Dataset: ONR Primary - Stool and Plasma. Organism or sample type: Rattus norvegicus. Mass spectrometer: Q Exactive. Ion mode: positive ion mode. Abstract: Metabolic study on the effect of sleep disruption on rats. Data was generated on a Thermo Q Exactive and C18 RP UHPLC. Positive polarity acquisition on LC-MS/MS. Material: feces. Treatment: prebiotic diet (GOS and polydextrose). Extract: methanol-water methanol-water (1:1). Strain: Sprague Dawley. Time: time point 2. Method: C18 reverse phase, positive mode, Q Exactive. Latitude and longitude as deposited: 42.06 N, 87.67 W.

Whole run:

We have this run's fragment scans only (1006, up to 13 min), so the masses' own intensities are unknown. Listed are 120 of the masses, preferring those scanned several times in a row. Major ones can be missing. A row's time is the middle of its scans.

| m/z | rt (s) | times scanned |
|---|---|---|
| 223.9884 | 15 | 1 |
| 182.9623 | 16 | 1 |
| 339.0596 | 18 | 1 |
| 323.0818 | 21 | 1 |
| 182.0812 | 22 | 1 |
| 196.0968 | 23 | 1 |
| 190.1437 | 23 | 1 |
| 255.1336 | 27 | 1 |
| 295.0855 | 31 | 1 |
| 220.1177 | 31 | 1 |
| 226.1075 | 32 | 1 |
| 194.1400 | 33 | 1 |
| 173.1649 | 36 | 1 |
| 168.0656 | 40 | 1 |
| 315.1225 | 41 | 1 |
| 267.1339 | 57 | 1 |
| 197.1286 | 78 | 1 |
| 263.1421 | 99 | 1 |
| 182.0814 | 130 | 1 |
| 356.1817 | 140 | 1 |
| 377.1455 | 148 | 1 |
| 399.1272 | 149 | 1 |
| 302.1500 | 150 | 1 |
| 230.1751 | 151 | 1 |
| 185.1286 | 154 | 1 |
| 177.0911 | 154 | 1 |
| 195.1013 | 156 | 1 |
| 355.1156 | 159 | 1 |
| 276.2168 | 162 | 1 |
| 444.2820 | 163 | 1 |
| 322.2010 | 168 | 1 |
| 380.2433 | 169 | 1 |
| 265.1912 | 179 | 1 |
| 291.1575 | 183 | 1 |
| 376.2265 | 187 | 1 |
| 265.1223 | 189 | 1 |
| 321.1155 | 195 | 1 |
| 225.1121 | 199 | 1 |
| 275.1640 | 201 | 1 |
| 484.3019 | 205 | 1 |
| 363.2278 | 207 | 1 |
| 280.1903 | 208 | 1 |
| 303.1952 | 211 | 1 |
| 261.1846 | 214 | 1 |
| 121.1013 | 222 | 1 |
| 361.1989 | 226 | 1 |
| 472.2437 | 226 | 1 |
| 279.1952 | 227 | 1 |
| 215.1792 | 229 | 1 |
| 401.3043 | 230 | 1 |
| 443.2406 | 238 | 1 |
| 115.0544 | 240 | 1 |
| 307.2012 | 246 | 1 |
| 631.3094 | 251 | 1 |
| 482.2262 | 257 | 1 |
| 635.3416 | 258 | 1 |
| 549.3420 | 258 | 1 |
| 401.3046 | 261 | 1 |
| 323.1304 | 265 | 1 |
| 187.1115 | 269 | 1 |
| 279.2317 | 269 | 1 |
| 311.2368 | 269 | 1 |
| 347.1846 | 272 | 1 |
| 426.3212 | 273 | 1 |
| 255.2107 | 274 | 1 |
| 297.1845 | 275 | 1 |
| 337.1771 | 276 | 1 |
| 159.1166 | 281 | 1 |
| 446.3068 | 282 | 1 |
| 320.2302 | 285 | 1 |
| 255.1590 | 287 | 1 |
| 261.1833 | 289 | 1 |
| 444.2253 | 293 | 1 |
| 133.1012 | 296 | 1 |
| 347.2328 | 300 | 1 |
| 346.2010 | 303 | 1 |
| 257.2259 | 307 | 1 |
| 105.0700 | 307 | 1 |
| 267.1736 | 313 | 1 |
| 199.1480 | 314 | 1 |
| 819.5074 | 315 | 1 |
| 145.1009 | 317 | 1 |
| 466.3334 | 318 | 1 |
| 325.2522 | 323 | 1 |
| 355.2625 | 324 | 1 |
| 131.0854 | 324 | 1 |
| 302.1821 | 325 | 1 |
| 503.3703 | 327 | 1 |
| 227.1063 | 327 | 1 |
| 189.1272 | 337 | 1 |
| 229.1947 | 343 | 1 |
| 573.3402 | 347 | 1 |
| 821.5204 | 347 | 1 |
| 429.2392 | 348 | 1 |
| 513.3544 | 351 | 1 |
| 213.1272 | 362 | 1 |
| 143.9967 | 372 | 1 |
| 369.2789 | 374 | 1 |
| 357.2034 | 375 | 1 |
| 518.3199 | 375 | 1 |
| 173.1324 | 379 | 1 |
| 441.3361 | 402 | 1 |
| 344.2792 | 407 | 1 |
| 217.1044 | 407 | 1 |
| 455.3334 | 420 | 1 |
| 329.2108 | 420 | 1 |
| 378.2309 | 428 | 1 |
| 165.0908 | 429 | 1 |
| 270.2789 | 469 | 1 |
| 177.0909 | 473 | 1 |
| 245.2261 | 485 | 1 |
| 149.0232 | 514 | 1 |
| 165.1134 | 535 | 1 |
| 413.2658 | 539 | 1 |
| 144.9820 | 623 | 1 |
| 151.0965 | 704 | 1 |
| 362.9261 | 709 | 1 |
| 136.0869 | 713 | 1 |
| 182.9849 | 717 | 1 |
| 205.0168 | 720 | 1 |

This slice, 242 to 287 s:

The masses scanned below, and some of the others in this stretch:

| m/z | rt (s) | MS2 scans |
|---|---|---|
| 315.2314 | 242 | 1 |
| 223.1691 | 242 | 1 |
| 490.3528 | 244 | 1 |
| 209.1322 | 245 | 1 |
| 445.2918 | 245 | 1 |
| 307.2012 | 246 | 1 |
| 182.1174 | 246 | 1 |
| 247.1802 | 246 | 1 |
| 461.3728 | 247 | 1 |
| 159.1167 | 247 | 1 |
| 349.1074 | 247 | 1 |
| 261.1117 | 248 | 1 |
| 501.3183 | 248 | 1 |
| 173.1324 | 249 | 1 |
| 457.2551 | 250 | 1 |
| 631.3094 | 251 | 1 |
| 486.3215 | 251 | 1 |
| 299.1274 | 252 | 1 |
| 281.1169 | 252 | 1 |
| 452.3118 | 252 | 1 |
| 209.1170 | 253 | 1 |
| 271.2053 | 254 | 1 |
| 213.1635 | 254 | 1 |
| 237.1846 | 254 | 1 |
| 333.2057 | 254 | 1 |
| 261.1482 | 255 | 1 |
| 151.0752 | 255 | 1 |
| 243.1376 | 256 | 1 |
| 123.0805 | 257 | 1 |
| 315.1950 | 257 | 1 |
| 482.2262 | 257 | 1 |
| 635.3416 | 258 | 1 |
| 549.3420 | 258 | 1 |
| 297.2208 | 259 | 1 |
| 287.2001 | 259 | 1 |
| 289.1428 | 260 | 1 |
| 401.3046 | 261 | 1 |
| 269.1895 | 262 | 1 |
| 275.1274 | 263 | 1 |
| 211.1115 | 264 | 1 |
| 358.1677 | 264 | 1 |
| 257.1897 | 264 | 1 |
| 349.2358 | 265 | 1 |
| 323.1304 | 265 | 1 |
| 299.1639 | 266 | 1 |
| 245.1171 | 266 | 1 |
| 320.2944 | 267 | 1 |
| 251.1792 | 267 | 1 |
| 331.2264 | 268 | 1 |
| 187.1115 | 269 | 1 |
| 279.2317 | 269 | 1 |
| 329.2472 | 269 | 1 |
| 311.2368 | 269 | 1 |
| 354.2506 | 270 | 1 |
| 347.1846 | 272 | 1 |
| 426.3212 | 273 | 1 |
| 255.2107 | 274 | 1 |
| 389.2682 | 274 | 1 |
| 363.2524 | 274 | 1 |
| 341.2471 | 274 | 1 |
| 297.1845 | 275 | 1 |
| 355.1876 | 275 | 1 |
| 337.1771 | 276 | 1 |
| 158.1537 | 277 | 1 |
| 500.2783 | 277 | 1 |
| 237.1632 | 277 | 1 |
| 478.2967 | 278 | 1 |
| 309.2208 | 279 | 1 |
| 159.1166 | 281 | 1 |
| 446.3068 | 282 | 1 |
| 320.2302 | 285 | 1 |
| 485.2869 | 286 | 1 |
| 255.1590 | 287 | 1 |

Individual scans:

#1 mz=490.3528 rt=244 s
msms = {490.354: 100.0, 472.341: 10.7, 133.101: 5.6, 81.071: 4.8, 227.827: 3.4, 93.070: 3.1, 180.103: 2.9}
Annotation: Ion formula C29H48NO5+; adduct and structure open.
Fragment ions:
  81.071 C6H9+
  93.070 C7H9+
  133.101 C10H13+
  180.103 C10H14NO2+
  490.354 precursor

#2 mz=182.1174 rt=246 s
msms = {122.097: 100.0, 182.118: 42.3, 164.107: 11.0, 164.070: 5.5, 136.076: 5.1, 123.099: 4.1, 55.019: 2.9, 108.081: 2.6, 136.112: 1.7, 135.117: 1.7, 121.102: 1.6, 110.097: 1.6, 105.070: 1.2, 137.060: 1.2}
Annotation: Ion formula C10H16NO2+; adduct and structure open.
Fragment ions:
  122.097 C8H12N+ (loss of C2H4O2)
  136.076 C8H10NO+ (loss of C2H6O)
  164.107 C10H14NO+ (loss of H2O)
  182.118 precursor

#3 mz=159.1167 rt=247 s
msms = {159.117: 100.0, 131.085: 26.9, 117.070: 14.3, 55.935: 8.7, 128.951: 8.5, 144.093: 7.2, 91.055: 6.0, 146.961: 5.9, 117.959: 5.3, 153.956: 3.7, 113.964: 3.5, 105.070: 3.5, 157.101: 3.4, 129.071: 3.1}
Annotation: Ion formula C12H15+; adduct and structure open. May be an in-source fragment.
Fragment ions:
  91.055 C7H7+ (loss of C5H8)
  105.070 C8H9+ (loss of C4H6)
  117.070 C9H9+ (loss of C3H6)
  129.071 C10H9+ (loss of C2H6)
  131.085 C10H11+ (loss of C2H4)
  144.093 C11H12+•
  159.117 precursor

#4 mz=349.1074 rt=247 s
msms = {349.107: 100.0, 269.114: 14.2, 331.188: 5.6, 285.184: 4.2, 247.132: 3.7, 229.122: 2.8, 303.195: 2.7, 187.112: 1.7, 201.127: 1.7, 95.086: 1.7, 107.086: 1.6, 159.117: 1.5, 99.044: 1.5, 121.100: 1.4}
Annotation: C16H22NaO5S+; most likely C16H22O5S as [M+Na]+. No structure assigned.
Fragment ions:
  95.086 C7H11+
  99.044 C5H7O2+
  107.086 C8H11+
  121.100 C9H13+
  159.117 C12H15+
  187.112 C13H15O+
  201.127 C14H17O+
  229.122 C15H17O2+
  269.114 C15H18NaO3+ (loss of CH4O2S)
  349.107 precursor

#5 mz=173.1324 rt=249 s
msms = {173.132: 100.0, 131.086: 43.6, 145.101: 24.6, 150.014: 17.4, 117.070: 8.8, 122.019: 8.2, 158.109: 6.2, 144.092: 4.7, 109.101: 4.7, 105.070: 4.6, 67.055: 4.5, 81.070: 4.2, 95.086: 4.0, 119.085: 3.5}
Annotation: Ion formula C13H17+; adduct and structure open.
Structure candidates, most likely first:
  4,6,7-trimethyl-1,2,3,4-tetrahydronaphthalen-1-ol, Cc1cc2c(cc1C)C(O)CCC2C as [M+H-H2O]+: 5%
  2,2,4,7-tetramethyl-1,3-dihydroinden-1-ol, Cc1ccc(C)c2c1CC(C)(C)C2O as [M+H-H2O]+: 4%
  1,1,6-Trimethyl-1,2-dihydronaphthalene, Cc1ccc2c(c1)C=CCC2(C)C as [M+H]+: 3%
  not listed: 88%
Fragment ions:
  67.055 C5H7+
  81.070 C6H9+ (loss of C7H8)
  95.086 C7H11+ (loss of C6H6)
  105.070 C8H9+ (loss of C5H8)
  109.101 C8H13+ (loss of C5H4)
  117.070 C9H9+ (loss of C4H8)
  119.085 C9H11+ (loss of C4H6)
  131.086 C10H11+ (loss of C3H6)
  145.101 C11H13+ (loss of C2H4)
  158.109 C12H14+•
  173.132 precursor

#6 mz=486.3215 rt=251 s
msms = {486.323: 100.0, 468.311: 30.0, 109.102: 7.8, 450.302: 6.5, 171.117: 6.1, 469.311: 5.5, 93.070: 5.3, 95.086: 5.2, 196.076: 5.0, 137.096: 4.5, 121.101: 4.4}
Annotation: Tentative composition C29H44NO5+.
Fragment ions:
  93.070 C7H9+
  95.086 C7H11+
  109.102 C8H13+
  121.101 C9H13+
  137.096 C9H13O+
  171.117 C13H15+
  196.076 C13H10NO+
  450.302 C29H40NO3+ (loss of 2 H2O)
  468.311 C29H42NO4+ (loss of H2O)
  486.323 precursor

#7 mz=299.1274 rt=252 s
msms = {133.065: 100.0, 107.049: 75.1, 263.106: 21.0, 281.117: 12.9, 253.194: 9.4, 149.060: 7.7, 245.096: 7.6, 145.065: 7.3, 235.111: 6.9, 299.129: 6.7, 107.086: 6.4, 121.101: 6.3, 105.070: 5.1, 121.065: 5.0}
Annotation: [M+H]+, C18H18O4, C(c1cccc(O)c1)C1COC(=O)C1Cc1cccc(O)c1, Enterolactone [level 2]. Compound class: Lignans, neolignans and related compounds / Furanoid lignans.
Fragment ions:
  105.070 C8H9+
  107.049 C7H7O+ from *Cc1cccc(O)c1
  121.065 C8H9O+
  133.065 C9H9O+
  145.065 C10H9O+
  149.060 C9H9O2+
  235.111 C17H15O+ (loss of CH2O2 + H2O)
  245.096 C18H13O+ (loss of 3 H2O)
  263.106 C18H15O2+ (loss of 2 H2O)
  281.117 C18H17O3+ (loss of H2O)
  299.129 precursor

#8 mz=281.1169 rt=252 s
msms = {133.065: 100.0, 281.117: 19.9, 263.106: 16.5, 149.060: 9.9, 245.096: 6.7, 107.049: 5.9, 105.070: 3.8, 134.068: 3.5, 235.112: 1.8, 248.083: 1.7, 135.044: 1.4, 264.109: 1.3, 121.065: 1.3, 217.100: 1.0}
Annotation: Elutes with scan 7, and the two masses fit one molecule, C18H18O4, as [M+H]+ there and [M+H-H2O]+ here. So this ion is probably C18H17O3+.
Fragment ions:
  107.049 C7H7O+
  133.065 C9H9O+
  149.060 C9H9O2+
  245.096 C18H13O+ (loss of 2 H2O)
  263.106 C18H15O2+ (loss of H2O)
  281.117 precursor

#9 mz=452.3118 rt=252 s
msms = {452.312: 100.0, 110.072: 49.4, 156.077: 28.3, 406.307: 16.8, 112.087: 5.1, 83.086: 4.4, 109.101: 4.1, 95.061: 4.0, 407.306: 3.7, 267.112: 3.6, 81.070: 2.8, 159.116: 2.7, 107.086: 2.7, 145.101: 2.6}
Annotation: C24H42N3O5+; most likely C24H41N3O5 as [M+H]+. No structure assigned. Class: Carboxylic acids and derivatives.
Structure candidates for C24H41N3O5 [M+H]+, most likely first:
  O=C(O)CCCCCCCCCCCCCCCCC(=O)NC(Cc1cnc[nH]1)C(=O)O (in silico): 12%
  O=C(CCCCCCCC1OC1CCCCCCCCO)NC(Cc1cnc[nH]1)C(=O)O (in silico): 4%
  not listed: 84%
Fragment ions:
  81.070 C6H9+
  83.086 C6H11+
  95.061 C5H7N2+
  107.086 C8H11+
  109.101 C8H13+
  110.072 C5H8N3+
  112.087 C5H10N3+
  145.101 C11H13+
  156.077 C6H10N3O2+
  159.116 C12H15+
  406.307 C23H40N3O3+ (loss of CH2O2)
  452.312 precursor

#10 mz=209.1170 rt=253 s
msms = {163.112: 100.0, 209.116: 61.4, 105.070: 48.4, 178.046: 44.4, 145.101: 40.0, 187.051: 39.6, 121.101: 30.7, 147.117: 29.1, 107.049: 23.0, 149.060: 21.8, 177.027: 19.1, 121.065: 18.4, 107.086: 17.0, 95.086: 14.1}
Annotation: Ion formula C12H17O3+; adduct and structure open.
Fragment ions:
  95.086 C7H11+
  105.070 C8H9+
  107.049 C7H7O+
  107.086 C8H11+
  121.065 C8H9O+ (loss of C4H8O2)
  121.101 C9H13+ (loss of C3H4O3)
  145.101 C11H13+ (loss of CH2O2 + H2O)
  147.117 C11H15+ (loss of CH2O3)
  149.060 C9H9O2+ (loss of C3H8O)
  163.112 C11H15O+ (loss of CH2O2)
  209.116 precursor

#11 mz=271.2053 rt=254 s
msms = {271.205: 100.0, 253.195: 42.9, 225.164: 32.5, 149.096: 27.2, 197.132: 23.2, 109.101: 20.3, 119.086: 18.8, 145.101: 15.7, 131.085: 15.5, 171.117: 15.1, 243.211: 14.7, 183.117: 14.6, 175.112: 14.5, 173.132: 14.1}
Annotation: Ion formula C19H27O+; adduct and structure open.
Fragment ions:
  109.101 C8H13+
  119.086 C9H11+
  131.085 C10H11+
  145.101 C11H13+
  149.096 C10H13O+
  171.117 C13H15+
  173.132 C13H17+ (loss of C6H10O)
  175.112 C12H15O+ (loss of C7H12)
  183.117 C14H15+ (loss of C5H12O)
  197.132 C15H17+ (loss of C4H10O)
  225.164 C17H21+ (loss of C2H6O)
  243.211 C18H27+ (loss of CO)
  253.195 C19H25+ (loss of H2O)
  271.205 precursor

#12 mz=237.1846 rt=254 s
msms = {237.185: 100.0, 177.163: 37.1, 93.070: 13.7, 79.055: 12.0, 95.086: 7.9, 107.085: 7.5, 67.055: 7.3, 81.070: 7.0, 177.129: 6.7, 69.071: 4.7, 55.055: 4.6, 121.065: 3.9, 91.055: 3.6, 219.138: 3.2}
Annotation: C15H25O2+; most likely C15H24O2 as [M+H]+. No structure assigned.
Fragment ions:
  55.055 C4H7+
  67.055 C5H7+
  69.071 C5H9+
  79.055 C6H7+
  81.070 C6H9+
  91.055 C7H7+
  93.070 C7H9+
  95.086 C7H11+
  107.085 C8H11+
  121.065 C8H9O+
  177.129 C12H17O+ (loss of C3H8O)
  177.163 C13H21+ (loss of C2H4O2)
  237.185 precursor

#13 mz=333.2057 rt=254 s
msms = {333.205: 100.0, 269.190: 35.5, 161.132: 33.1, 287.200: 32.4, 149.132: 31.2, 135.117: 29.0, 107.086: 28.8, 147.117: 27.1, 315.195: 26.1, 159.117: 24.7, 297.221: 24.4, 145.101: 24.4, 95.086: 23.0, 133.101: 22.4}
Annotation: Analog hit: a known compound | C=C1CCC2C(C)(C(=O)O)CCCC2(C)C1CCC(=CCO)CO | [M+H-H2O]+ | delta +13.9793 | +O -H2. (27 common, 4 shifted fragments) That gives C20H29O4+. The link is tentative.
Fragment ions:
  95.086 C7H11+
  107.086 C8H11+
  133.101 C10H13+
  135.117 C10H15+
  145.101 C11H13+
  147.117 C11H15+
  149.132 C11H17+
  159.117 C12H15+
  161.132 C12H17+
  269.190 C19H25O+ (loss of CH2O2 + H2O)
  287.200 C19H27O2+ (loss of CH2O2)
  315.195 C20H27O3+ (loss of H2O)
  333.205 precursor

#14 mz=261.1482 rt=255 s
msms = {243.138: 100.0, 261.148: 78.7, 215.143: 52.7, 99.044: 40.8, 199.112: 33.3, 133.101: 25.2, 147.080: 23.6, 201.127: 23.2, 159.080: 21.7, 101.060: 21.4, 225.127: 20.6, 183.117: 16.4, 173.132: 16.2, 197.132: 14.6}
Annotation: C16H21O3+; most likely C16H20O3 as [M+H]+. No structure assigned.
Structure candidates, most likely first:
  CC(O)C=CC1C=CC(=O)C1=CCCCCCC(=O)O as [M+H-H2O]+: 5%
  CC=CCC1C=CC(=O)C1=CCC1CCCC(=O)O1 as [M+H]+: 5%
  not listed: 90%
Fragment ions:
  99.044 C5H7O2+
  101.060 C5H9O2+
  133.101 C10H13+
  147.080 C10H11O+
  159.080 C11H11O+
  173.132 C13H17+ (loss of C3H4O3)
  183.117 C14H15+ (loss of C2H6O3)
  197.132 C15H17+ (loss of CH2O2 + H2O)
  199.112 C14H15O+ (loss of C2H6O2)
  201.127 C14H17O+ (loss of C2H4O2)
  215.143 C15H19O+ (loss of CH2O2)
  225.127 C16H17O+ (loss of 2 H2O)
  243.138 C16H19O2+ (loss of H2O)
  261.148 precursor

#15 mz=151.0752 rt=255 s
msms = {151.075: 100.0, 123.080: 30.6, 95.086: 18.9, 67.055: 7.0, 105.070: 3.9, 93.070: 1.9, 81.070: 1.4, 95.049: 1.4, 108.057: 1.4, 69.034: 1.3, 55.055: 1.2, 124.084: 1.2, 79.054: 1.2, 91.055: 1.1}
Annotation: C9H11O2+; most likely C9H10O2 as [M+H]+. No structure assigned.
Structure candidates for C9H10O2 [M+H]+, most likely first:
  2-Ethyl-4-(2-furanyl)-2-propenal, CCC(C=O)=Cc1ccco1: 12%
  2-methyl-3-(3-methylfuran-2-yl)prop-2-enal, CC(C=O)=Cc1occc1C: 6%
  not listed: 82%
Fragment ions:
  55.055 C4H7+ (loss of C5H4O2)
  67.055 C5H7+ (loss of C4H4O2)
  69.034 C4H5O+ (loss of C5H6O)
  81.070 C6H9+ (loss of C3H2O2)
  93.070 C7H9+ (loss of C2H2O2)
  95.049 C6H7O+ (loss of C3H4O)
  95.086 C7H11+ (loss of C2O2)
  105.070 C8H9+ (loss of CH2O2)
  123.080 C8H11O+ (loss of CO)
  151.075 precursor

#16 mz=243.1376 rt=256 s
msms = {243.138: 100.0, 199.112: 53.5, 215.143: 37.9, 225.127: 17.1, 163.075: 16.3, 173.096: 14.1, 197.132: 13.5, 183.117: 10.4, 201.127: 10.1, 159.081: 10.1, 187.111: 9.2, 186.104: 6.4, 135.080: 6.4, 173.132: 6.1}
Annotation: Appears at about the same time as scan 14, and together they fit one molecule, C16H20O3, as [M+H]+ there and [M+H-H2O]+ here. That would make the ion C16H19O2+.
Fragment ions:
  135.080 C9H11O+
  159.081 C11H11O+ (loss of C5H8O)
  163.075 C10H11O2+ (loss of C6H8)
  173.096 C12H13O+ (loss of C4H6O)
  173.132 C13H17+ (loss of C3H2O2)
  183.117 C14H15+ (loss of C2H4O2)
  186.104 C13H14O+•
  187.111 C13H15O+ (loss of C3H4O)
  197.132 C15H17+ (loss of CH2O2)
  199.112 C14H15O+ (loss of C2H4O)
  201.127 C14H17O+ (loss of C2H2O)
  215.143 C15H19O+ (loss of CO)
  225.127 C16H17O+ (loss of H2O)
  243.138 precursor

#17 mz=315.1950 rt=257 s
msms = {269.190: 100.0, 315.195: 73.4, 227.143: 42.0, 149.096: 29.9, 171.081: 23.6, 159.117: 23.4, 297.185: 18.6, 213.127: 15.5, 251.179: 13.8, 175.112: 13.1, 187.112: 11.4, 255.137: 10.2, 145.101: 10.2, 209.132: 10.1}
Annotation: Ion formula C20H27O3+; adduct and structure open.
Fragment ions:
  145.101 C11H13+
  149.096 C10H13O+
  159.117 C12H15+
  171.081 C12H11O+
  175.112 C12H15O+
  187.112 C13H15O+
  209.132 C16H17+
  213.127 C15H17O+
  227.143 C16H19O+ (loss of C4H8O2)
  251.179 C19H23+ (loss of CH2O2 + H2O)
  255.137 C17H19O2+ (loss of C3H8O)
  269.190 C19H25O+ (loss of CH2O2)
  297.185 C20H25O2+ (loss of H2O)
  315.195 precursor

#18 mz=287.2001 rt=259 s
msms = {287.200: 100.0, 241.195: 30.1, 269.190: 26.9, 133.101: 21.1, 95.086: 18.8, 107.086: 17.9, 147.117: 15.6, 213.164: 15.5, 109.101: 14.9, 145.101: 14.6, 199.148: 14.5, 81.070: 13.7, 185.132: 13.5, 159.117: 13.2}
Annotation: Ion formula C19H27O2+; adduct and structure open.
Fragment ions:
  81.070 C6H9+
  95.086 C7H11+
  107.086 C8H11+
  109.101 C8H13+
  133.101 C10H13+
  145.101 C11H13+
  147.117 C11H15+
  159.117 C12H15+
  185.132 C14H17+
  199.148 C15H19+ (loss of C4H8O2)
  213.164 C16H21+ (loss of C3H6O2)
  241.195 C18H25+ (loss of CH2O2)
  269.190 C19H25O+ (loss of H2O)
  287.200 precursor

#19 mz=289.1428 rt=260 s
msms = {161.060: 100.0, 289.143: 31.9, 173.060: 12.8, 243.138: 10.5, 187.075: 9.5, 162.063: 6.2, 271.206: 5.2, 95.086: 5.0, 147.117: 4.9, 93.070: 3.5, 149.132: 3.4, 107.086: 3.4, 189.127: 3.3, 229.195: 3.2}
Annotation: C17H21O4+; most likely C17H20O4 as [M+H]+. No structure assigned. Class: Prenol lipids.
Structure candidates for C17H20O4 [M+H]+, most likely first:
  CC1(C(=O)O)CCCC2(C)c3ccc(O)cc3C(=O)CC12: 44%
  not listed: 56%
Fragment ions:
  95.086 C7H11+
  147.117 C11H15+
  161.060 C10H9O2+
  173.060 C11H9O2+
  187.075 C12H11O2+
  243.138 C16H19O2+ (loss of CH2O2)
  289.143 precursor

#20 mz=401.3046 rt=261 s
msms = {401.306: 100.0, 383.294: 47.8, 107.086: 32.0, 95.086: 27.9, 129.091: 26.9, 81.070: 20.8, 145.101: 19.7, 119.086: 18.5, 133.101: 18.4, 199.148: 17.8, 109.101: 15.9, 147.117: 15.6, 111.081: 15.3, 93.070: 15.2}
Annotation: Ion formula C26H41O3+; adduct and structure open. Class: Steroids and steroid derivatives.
Fragment ions:
  81.070 C6H9+
  93.070 C7H9+
  95.086 C7H11+
  107.086 C8H11+
  109.101 C8H13+
  111.081 C7H11O+
  119.086 C9H11+
  129.091 C7H13O2+
  133.101 C10H13+
  145.101 C11H13+
  147.117 C11H15+
  199.148 C15H19+
  383.294 C26H39O2+ (loss of H2O)
  401.306 precursor

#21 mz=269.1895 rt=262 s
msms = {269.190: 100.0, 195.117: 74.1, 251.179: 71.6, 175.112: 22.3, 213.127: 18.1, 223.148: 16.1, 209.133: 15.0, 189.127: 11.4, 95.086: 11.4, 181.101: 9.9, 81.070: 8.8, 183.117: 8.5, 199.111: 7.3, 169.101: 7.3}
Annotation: Ion formula C19H25O+; adduct and structure open.
Fragment ions:
  81.070 C6H9+
  95.086 C7H11+
  169.101 C13H13+
  175.112 C12H15O+ (loss of C7H10)
  181.101 C14H13+ (loss of C5H12O)
  183.117 C14H15+ (loss of C5H10O)
  189.127 C13H17O+ (loss of C6H8)
  195.117 C15H15+ (loss of C4H10O)
  209.133 C16H17+ (loss of C3H8O)
  213.127 C15H17O+ (loss of C4H8)
  223.148 C17H19+ (loss of C2H6O)
  251.179 C19H23+ (loss of H2O)
  269.190 precursor

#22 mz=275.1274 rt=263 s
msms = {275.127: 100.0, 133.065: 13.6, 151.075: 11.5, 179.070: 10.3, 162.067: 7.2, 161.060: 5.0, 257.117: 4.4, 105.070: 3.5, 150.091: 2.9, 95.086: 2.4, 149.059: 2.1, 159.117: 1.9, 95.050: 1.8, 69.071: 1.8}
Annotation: Ion formula C16H19O4+; adduct and structure open.
Fragment ions:
  69.071 C5H9+
  95.050 C6H7O+
  95.086 C7H11+
  105.070 C8H9+
  133.065 C9H9O+
  149.059 C9H9O2+
  151.075 C9H11O2+
  159.117 C12H15+
  161.060 C10H9O2+
  162.067 C10H10O2+•
  179.070 C10H11O3+ (loss of C6H8O)
  257.117 C16H17O3+ (loss of H2O)
  275.127 precursor

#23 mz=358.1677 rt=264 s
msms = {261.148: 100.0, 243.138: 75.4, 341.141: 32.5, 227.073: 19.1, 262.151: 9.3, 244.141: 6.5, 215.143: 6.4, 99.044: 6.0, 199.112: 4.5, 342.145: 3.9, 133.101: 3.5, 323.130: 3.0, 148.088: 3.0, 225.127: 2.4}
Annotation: C17H28NO5S+; most likely C17H24O5S as [M+NH4]+. No structure assigned.
Fragment ions:
  99.044 C5H7O2+
  199.112 C14H15O+
  215.143 C15H19O+
  227.073 C11H15O3S+
  243.138 C16H19O2+
  261.148 C16H21O3+
  341.141 C17H25O5S+ (loss of NH3)

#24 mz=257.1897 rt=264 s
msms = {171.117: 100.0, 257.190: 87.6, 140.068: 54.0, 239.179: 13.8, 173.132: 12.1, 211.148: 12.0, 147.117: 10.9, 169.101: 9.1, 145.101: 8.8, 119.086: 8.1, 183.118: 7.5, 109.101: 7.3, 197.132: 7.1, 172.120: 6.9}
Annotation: Ion formula C18H25O+; adduct and structure open.
Fragment ions:
  109.101 C8H13+
  119.086 C9H11+
  145.101 C11H13+
  147.117 C11H15+
  169.101 C13H13+ (loss of C5H12O)
  171.117 C13H15+ (loss of C5H10O)
  173.132 C13H17+ (loss of C5H8O)
  183.118 C14H15+ (loss of C4H10O)
  197.132 C15H17+ (loss of C3H8O)
  211.148 C16H19+ (loss of C2H6O)
  239.179 C18H23+ (loss of H2O)
  257.190 precursor

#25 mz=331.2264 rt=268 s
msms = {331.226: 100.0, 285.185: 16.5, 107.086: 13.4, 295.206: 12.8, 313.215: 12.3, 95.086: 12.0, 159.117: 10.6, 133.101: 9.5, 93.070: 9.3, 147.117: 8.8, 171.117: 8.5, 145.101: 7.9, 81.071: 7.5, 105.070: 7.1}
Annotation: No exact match. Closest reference: Gitoxigenin, CC12CCC(O)CC1CCC1C2CCC2(C)C(C3=CC(=O)OC3)C(O)CC12O ([M+H-H2O]+ 373.2373), shifted by -42.0106 (-C2H2O). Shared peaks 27, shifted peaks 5. That gives C21H31O3+. The formula is firmer than the structure.
Fragment ions:
  81.071 C6H9+
  93.070 C7H9+
  95.086 C7H11+
  105.070 C8H9+
  107.086 C8H11+
  133.101 C10H13+
  145.101 C11H13+
  147.117 C11H15+
  159.117 C12H15+
  171.117 C13H15+
  295.206 C21H27O+ (loss of 2 H2O)
  331.226 precursor

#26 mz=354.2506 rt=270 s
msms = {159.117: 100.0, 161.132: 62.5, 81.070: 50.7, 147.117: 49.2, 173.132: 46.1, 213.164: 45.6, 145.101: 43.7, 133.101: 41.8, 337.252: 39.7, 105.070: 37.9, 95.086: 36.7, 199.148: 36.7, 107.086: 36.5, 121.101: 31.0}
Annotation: Tentative composition C24H33O2+. What was isolated is the M+1 isotope of that ion.

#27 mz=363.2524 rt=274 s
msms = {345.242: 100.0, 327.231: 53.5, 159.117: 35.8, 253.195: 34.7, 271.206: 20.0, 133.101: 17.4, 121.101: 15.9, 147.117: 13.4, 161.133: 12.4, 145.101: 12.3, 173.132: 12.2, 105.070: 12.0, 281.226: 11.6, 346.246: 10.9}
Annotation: Level 3: related to the [M+H]+ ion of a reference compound, COC(=O)CCC(C)C1CCC2C3CC(=O)C4CC(O)CCC4(C)C3CCC12C, with -C3H6 (-42.0470 Da). 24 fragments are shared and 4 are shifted. Formula C22H34O4, [M+H]+. The formula is firmer than the structure.
Fragment ions:
  105.070 C8H9+
  121.101 C9H13+
  133.101 C10H13+
  145.101 C11H13+
  147.117 C11H15+
  159.117 C12H15+
  161.133 C12H17+
  173.132 C13H17+
  327.231 C22H31O2+ (loss of 2 H2O)
  345.242 C22H33O3+ (loss of H2O)

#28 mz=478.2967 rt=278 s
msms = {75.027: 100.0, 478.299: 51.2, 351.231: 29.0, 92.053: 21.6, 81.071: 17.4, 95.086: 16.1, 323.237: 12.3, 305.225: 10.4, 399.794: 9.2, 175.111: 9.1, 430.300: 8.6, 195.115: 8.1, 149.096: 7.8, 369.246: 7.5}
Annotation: C27H44NO4S+; most likely C27H43NO4S as [M+H]+. No structure assigned. Class: Steroids and steroid derivatives.
Structure candidates for C27H43NO4S [M+H]+, most likely first:
  CSCCNC(=O)CCC(C)C1CCC2C3C(=O)CC4CC(O)CCC4(C)C3CC(=O)C12C (in silico): 19%
  not listed: 81%
Fragment ions:
  75.027 C3H7S+
  81.071 C6H9+
  92.053 C3H10NS+
  95.086 C7H11+
  149.096 C10H13O+
  175.111 C12H15O+
  323.237 C23H31O+
  369.246 C21H37O3S+
  478.299 precursor

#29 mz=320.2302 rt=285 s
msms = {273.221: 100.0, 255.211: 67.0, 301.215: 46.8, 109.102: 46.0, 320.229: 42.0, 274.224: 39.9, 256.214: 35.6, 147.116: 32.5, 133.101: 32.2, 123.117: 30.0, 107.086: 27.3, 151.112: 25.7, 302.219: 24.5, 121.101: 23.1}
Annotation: Tentative composition C20H31O3+. What was isolated is the M+1 isotope of that ion.

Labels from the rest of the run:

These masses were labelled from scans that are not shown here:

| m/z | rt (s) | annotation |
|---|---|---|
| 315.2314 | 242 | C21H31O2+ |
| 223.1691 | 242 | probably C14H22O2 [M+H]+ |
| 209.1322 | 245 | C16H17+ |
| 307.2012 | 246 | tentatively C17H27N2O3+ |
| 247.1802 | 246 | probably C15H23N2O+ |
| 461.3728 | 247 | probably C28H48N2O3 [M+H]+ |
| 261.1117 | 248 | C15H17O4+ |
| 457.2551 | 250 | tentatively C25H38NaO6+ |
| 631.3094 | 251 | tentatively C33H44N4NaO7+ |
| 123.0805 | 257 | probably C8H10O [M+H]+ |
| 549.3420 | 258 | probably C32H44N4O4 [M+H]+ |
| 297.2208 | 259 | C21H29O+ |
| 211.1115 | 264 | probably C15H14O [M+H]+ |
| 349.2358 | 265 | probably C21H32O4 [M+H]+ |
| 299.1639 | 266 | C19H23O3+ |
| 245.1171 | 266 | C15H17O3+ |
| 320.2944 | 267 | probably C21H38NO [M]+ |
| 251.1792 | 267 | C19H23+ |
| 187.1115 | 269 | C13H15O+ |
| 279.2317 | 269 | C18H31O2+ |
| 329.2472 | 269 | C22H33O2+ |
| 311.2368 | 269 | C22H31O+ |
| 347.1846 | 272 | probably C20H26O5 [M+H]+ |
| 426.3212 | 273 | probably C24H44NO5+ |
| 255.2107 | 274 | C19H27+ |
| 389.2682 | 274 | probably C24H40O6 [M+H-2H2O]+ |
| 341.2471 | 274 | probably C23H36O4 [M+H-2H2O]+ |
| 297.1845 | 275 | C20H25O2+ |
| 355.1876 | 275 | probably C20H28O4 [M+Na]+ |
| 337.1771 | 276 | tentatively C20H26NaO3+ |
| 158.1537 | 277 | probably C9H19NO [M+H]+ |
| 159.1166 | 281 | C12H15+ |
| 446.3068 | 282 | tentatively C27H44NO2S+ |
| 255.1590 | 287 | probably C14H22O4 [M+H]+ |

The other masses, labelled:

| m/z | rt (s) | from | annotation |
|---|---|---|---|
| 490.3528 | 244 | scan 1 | C29H48NO5+ |
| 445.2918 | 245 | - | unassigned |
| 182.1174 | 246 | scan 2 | C10H16NO2+ |
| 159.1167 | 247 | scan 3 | C12H15+ |
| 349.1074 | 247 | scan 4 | probably C16H22O5S [M+Na]+ |
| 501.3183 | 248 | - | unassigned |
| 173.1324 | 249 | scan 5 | C13H17+ |
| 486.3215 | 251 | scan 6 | tentatively C29H44NO5+ |
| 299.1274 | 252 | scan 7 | putatively Enterolactone, C18H18O4 [M+H]+ |
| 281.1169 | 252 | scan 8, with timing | probably [M+H-H2O]+ of the molecule that gives 299.1274 (putatively Enterolactone) |
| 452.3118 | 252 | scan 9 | probably C24H41N3O5 [M+H]+ |
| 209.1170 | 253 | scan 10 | C12H17O3+ |
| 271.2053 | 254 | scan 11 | C19H27O+ |
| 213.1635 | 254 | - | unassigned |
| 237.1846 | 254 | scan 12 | probably C15H24O2 [M+H]+ |
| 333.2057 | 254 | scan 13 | C20H29O4+ |
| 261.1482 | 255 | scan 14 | probably C16H20O3 [M+H]+ |
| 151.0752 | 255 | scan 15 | probably C9H10O2 [M+H]+ |
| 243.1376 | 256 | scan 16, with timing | probably [M+H-H2O]+ of the molecule that gives 261.1482 (C16H20O3) |
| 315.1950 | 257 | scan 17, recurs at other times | C20H27O3+ (perhaps background, or a peak's tail) |
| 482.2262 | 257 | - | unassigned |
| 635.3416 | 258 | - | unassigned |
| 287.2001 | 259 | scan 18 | C19H27O2+ |
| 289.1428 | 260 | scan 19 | probably C17H20O4 [M+H]+ |
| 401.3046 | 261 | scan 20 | C26H41O3+ |
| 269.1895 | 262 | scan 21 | C19H25O+ |
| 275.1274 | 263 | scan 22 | C16H19O4+ |
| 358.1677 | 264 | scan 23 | probably C17H24O5S [M+NH4]+ |
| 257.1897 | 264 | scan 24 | C18H25O+ |
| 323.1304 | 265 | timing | probably [M+H-H2O]+ of the molecule that gives 358.1677 (C17H24O5S) |
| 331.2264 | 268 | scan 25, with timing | probably [M+H-H2O]+ of the molecule that gives 349.2358 (C21H32O4) |
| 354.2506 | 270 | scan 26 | perhaps an isotope peak of C24H33O2+ |
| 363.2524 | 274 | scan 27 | probably C22H34O4 [M+H]+ |
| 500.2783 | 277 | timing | probably [M+Na]+ of the molecule that gives 478.2967 (C27H43NO4S) |
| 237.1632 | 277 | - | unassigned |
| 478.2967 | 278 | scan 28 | probably C27H43NO4S [M+H]+ |
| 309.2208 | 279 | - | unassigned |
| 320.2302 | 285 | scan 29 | perhaps an isotope peak of C20H31O3+ |
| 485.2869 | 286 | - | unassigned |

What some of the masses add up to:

- At 252 s, 2 masses probably come from one molecule, putatively Enterolactone (C18H18O4): 299.1274 [M+H]+ and 281.1169 [M+H-H2O]+.
- At 255 s, 2 masses probably come from one molecule, C16H20O3: 261.1482 [M+H]+ and 243.1376 [M+H-H2O]+.
- At 264 s, 2 masses probably come from one molecule, C17H24O5S: 358.1677 [M+NH4]+ and 323.1304 [M+H-H2O]+.
- At 265 s, 2 masses probably come from one molecule, C21H32O4: 349.2358 [M+H]+ and 331.2264 [M+H-H2O]+.
- At 278 s, 2 masses probably come from one molecule, C27H43NO4S: 478.2967 [M+H]+ and 500.2783 [M+Na]+.